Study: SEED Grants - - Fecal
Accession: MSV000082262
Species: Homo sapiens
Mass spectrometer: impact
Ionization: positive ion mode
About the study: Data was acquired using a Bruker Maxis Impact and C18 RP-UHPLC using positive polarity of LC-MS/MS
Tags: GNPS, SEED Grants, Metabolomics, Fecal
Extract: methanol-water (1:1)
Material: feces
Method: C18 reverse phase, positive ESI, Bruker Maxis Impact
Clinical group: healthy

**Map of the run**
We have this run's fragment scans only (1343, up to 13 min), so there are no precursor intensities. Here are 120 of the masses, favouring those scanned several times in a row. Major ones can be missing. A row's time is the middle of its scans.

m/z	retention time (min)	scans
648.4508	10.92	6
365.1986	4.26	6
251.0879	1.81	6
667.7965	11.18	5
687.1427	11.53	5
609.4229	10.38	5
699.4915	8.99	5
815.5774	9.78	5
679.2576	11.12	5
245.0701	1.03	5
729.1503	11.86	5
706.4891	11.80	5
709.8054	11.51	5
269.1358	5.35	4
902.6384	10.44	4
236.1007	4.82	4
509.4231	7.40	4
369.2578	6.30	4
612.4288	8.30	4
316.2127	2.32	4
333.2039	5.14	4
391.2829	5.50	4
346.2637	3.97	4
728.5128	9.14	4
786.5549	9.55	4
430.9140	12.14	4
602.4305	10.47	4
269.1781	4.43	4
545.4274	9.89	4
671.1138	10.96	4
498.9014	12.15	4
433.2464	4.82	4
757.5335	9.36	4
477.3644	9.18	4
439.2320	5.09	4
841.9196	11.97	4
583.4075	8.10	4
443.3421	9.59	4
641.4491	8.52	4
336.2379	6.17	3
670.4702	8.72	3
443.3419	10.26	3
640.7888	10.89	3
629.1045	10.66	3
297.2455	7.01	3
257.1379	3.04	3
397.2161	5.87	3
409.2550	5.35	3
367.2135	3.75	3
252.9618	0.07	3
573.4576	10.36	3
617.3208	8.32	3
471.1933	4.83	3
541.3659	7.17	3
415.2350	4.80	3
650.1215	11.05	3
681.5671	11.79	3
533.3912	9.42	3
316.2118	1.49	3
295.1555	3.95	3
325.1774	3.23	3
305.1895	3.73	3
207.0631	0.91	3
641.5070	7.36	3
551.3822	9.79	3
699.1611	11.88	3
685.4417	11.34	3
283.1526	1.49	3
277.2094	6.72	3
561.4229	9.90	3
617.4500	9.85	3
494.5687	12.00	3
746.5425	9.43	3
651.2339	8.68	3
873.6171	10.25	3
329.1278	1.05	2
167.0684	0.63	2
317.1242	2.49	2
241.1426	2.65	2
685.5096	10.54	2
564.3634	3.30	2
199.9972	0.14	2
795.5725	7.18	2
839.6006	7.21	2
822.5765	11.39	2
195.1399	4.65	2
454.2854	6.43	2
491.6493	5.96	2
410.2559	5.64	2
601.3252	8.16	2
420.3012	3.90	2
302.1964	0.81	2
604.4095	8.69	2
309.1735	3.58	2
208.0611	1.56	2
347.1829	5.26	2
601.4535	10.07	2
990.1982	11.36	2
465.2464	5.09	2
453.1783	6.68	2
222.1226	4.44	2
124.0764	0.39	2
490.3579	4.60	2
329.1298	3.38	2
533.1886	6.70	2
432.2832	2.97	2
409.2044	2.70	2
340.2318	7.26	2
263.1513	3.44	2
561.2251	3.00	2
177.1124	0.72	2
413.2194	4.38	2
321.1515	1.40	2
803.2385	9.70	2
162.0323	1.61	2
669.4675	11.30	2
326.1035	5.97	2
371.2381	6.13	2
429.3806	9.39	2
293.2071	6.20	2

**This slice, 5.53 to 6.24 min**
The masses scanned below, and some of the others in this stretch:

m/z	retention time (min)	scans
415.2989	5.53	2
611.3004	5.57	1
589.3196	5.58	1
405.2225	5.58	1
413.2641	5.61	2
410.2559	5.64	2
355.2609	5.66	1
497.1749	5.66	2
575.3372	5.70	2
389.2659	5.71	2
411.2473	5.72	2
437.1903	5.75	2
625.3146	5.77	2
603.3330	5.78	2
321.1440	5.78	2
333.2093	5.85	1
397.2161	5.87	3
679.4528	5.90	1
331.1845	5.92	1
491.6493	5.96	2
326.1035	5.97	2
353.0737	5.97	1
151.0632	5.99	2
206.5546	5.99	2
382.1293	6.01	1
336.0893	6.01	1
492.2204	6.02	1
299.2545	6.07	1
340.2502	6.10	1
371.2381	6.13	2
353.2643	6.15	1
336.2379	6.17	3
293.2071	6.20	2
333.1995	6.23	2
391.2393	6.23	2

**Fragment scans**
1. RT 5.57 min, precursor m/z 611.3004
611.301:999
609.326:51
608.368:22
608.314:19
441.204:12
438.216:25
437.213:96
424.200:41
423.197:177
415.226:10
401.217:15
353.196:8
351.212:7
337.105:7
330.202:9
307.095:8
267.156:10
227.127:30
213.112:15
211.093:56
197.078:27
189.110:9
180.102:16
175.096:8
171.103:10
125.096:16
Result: Best ion formula, uncertain: C29H48NaO12+.
Peaks:
- 611.301 C29H48NaO12+ (precursor)
- 423.197 C20H32NaO8+
- 351.212 C18H32NaO5+
- 267.156 C13H24NaO4+
- 211.093 C9H16NaO4+
- 197.078 C8H14NaO4+
- 175.096 C8H15O4+
- 171.103 C9H15O3+

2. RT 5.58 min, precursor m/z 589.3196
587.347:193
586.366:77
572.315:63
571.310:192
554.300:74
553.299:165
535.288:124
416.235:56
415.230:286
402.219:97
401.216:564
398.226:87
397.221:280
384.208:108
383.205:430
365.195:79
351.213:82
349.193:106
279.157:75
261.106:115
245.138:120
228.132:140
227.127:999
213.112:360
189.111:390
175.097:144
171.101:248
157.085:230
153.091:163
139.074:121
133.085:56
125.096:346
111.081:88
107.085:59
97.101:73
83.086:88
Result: Best ion formula, uncertain: C29H49O12+.
Peaks:
- 571.310 C29H47O11+ loss of H2O
- 553.299 C29H45O10+ loss of 2 H2O
- 535.288 C29H43O9+ loss of 3 H2O
- 415.230 C21H35O8+
- 401.216 C20H33O8+
- 397.221 C21H33O7+
- 383.205 C20H31O7+
- 365.195 C20H29O6+
- 351.213 C20H31O5+
- 279.157 C16H23O4+
- 245.138 C12H21O5+
- 227.127 C12H19O4+
- 213.112 C11H17O4+
- 189.111 C9H17O4+
- 175.097 C8H15O4+
- 171.101 C9H15O3+
- 157.085 C8H13O3+
- 153.091 C9H13O2+
- 139.074 C8H11O2+
- 133.085 C6H13O3+
- 125.096 C8H13O+
- 111.081 C7H11O+
- 107.085 C8H11+
- 97.101 C7H13+
- 83.086 C6H11+

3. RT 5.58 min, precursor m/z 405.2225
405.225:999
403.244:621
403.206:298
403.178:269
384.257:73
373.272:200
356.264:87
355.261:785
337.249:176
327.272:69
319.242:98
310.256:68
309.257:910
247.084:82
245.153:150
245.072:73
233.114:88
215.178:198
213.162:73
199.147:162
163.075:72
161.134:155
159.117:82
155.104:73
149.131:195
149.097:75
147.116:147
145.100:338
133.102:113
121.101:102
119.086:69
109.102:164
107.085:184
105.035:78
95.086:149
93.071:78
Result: Small ions: 109.102 C8H13+, 93.071 C7H9+. Formula: undetermined. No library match.

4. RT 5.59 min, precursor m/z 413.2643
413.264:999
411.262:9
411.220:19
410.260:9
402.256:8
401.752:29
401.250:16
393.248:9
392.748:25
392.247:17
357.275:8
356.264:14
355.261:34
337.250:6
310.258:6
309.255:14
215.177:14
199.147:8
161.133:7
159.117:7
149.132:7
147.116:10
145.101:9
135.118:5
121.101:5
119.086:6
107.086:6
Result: Tentatively 12-Ketolithocholic acid, CC(CCC(=O)O)C1CCC2C3CCC4CC(O)CCC4(C)C3CC(=O)C12C (C24H38O4, [M+Na]+).

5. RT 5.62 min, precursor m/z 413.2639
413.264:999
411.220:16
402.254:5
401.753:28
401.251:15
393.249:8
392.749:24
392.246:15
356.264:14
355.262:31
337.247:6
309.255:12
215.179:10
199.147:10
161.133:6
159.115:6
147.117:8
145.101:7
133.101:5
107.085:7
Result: Ion formula C24H38NaO4+; adduct and structure open. This scan alone may not settle the call.

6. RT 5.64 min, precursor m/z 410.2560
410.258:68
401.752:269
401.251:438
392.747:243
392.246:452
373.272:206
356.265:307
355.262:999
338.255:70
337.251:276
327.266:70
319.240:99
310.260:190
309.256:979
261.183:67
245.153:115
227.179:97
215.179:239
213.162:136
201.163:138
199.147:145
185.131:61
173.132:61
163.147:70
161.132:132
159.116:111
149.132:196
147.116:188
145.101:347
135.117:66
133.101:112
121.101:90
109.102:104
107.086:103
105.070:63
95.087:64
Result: Losses from the precursor: H2O to 392.246. Small ions: 95.087 C7H11+. Formula: undetermined. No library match.

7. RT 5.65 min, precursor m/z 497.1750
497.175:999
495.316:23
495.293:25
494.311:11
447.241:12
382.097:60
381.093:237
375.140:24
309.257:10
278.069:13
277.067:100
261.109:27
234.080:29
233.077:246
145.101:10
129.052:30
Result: Ion C25H30NaO9+, likely [M+Na]+ of C25H30O9; structure open. (p = 0.88). Likely class: Benzene and substituted derivatives.
Peaks:
- 497.175 C25H30NaO9+ (precursor)
- 381.093 C19H18NaO7+
- 375.140 C18H24NaO7+
- 277.067 C12H14NaO6+
- 261.109 C13H18NaO4+
- 233.077 C11H14NaO4+
- 145.101 C11H13+
- 129.052 C4H10NaO3+

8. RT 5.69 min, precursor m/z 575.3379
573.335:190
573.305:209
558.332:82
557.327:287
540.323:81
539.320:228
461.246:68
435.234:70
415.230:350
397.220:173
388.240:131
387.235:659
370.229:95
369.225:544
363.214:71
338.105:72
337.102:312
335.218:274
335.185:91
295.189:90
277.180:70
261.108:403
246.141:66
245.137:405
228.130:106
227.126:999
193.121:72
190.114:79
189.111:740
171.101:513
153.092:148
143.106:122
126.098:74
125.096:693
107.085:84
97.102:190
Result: Best ion formula, uncertain: C29H51O11+.
Peaks:
- 557.327 C29H49O10+ loss of H2O
- 539.320 C29H47O9+ loss of 2 H2O
- 415.230 C21H35O8+
- 397.220 C21H33O7+
- 387.235 C20H35O7+
- 369.225 C20H33O6+
- 295.189 C17H27O4+
- 277.180 C17H25O3+
- 245.137 C12H21O5+
- 227.126 C12H19O4+
- 193.121 C12H17O2+
- 189.111 C9H17O4+
- 171.101 C9H15O3+
- 153.092 C9H13O2+
- 143.106 C8H15O2+
- 125.096 C8H13O+
- 107.085 C8H11+
- 97.102 C7H13+

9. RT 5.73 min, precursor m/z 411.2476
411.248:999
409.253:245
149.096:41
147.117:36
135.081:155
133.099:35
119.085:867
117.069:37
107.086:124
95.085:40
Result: Ion C24H36NaO4+, likely [M+Na]+ of C24H36O4; structure open. (p = 0.87). Likely class: Steroids and steroid derivatives. This scan alone may not settle the call.
Peaks:
- 411.248 C24H36NaO4+ (precursor)
- 147.117 C11H15+
- 135.081 C9H11O+
- 107.086 C8H11+
Structure candidates for C24H36O4 [M+Na]+, most likely first:
- 3,12-Diketocholanic acid, CC(CCC(=O)O)C1CCC2C3CCC4CC(=O)CCC4(C)C3CC(=O)C12C, p=0.33
- 3,7-Diketocholanic acid, CC(CCC(=O)O)C1CCC2C3C(=O)CC4CC(=O)CCC4(C)C3CCC12C, p=0.04
- something else, p=0.63

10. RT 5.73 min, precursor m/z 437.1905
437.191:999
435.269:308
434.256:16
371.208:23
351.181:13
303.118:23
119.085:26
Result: Best ion formula, uncertain: C24H30NaO6+. This scan alone may not settle the call.

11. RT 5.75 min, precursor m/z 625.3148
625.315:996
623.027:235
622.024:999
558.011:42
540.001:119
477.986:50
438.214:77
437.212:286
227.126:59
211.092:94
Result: Best ion formula, uncertain: C30H50NaO12+. Another ion of the same compound would help confirm this. Much of the strong signal is not assigned to this ion.

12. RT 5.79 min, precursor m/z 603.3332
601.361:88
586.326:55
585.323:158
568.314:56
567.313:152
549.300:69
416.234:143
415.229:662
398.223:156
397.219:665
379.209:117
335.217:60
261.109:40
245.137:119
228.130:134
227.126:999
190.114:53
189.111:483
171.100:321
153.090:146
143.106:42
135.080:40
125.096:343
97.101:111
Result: Best ion formula, uncertain: C30H51O12+.
Peaks:
- 585.323 C30H49O11+ loss of H2O
- 567.313 C30H47O10+ loss of 2 H2O
- 415.229 C21H35O8+
- 397.219 C21H33O7+
- 379.209 C21H31O6+
- 245.137 C12H21O5+
- 227.126 C12H19O4+
- 189.111 C9H17O4+
- 171.100 C9H15O3+
- 153.090 C9H13O2+
- 143.106 C8H15O2+
- 135.080 C9H11O+
- 125.096 C8H13O+
- 97.101 C7H13+

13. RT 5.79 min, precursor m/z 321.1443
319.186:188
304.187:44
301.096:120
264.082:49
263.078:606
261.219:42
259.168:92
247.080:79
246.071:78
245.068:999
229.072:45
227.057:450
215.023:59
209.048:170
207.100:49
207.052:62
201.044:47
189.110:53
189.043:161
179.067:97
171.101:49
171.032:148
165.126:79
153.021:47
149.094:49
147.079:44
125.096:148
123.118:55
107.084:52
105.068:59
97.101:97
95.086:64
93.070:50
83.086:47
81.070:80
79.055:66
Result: Small ions: 123.118 C9H15+, 97.101 C7H13+. Tentative formulas, best first: C16H21N2O5+ 0.15. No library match.

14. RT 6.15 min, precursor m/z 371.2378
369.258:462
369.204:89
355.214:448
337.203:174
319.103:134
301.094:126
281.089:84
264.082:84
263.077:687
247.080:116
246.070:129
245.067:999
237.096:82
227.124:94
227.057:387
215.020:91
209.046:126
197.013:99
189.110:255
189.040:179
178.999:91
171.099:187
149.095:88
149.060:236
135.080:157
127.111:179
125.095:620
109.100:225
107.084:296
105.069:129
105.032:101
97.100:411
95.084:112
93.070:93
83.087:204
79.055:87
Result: Small ions: 97.100 C7H13+, 83.087 C6H11+. Formula: undetermined. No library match.

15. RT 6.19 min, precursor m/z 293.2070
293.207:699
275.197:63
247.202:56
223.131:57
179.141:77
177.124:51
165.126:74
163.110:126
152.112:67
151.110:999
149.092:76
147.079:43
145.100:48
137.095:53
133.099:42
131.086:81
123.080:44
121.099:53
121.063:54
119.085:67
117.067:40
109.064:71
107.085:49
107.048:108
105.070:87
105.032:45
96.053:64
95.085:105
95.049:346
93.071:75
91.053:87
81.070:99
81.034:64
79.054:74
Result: Best ion formula, uncertain: C16H30NaO3+. This scan alone may not settle the call. (p = 0.61).
Peaks:
- 293.207 C16H30NaO3+ (precursor)
- 275.197 C16H28NaO2+ loss of H2O
- 247.202 C15H28NaO+ loss of CH2O2
- 223.131 C11H20NaO3+ loss of C5H10
- 179.141 C10H20NaO+
- 177.124 C10H18NaO+
- 163.110 C9H16NaO+
- 149.092 C8H14NaO+
- 147.079 C8H12NaO+
- 131.086 C10H11+
- 123.080 C8H11O+
- 105.070 C8H9+
- 95.049 C6H7O+
- 93.071 C7H9+
- 81.070 C6H9+
- 81.034 C5H5O+
- 79.054 C6H7+

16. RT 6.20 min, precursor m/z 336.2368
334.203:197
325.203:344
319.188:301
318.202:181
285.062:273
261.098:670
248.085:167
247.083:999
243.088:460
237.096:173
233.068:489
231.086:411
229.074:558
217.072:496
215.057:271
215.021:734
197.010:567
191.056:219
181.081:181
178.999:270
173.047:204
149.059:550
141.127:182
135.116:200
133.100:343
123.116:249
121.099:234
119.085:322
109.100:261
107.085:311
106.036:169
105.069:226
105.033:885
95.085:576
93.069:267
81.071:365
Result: Best ion formula, uncertain: C16H34NO6+. This spectrum alone may not be enough to confirm it. Much of the strong signal is not assigned to this ion.

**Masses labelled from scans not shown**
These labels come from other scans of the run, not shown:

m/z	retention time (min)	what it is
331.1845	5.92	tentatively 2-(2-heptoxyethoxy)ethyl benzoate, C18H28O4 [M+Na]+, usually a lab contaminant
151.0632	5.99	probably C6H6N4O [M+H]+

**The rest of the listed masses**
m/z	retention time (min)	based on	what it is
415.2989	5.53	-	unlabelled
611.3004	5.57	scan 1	tentatively C29H48NaO12+
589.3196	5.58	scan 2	tentatively C29H49O12+
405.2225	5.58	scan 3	unlabelled
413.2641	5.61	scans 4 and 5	tentatively 12-Ketolithocholic acid, C24H38O4 [M+Na]+
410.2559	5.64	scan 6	unlabelled
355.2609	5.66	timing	probably [M+H-2H2O]+ of the molecule that gives 413.2641 (tentatively 12-Ketolithocholic acid)
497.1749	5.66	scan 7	probably C25H30O9 [M+Na]+
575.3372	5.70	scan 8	tentatively C29H51O11+
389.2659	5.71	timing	probably [M+H]+ of the molecule that gives 411.2473 (C24H36O4)
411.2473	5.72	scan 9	probably C24H36O4 [M+Na]+
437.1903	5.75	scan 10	tentatively C24H30NaO6+
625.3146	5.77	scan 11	tentatively C30H50NaO12+ (the spectrum may be mixed)
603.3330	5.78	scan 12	tentatively C30H51O12+
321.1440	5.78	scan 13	unlabelled
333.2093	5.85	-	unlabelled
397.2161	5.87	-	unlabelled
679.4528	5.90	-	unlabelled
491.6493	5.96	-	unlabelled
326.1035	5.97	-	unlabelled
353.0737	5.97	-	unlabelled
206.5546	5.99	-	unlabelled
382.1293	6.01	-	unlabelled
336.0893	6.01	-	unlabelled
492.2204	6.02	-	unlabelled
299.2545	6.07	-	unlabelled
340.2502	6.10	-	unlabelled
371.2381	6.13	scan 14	unlabelled
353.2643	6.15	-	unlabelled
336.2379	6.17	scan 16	tentatively C16H34NO6+ (the spectrum may be mixed)
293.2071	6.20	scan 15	tentatively C16H30NaO3+
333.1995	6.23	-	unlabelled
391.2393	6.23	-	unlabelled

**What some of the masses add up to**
- At 5.61 min, 2 masses probably come from one molecule, tentatively 12-Ketolithocholic acid (C24H38O4): 413.2641 [M+Na]+ and 355.2609 [M+H-2H2O]+.
- At 5.72 min, 2 masses probably come from one molecule, C24H36O4: 411.2473 [M+Na]+ and 389.2659 [M+H]+.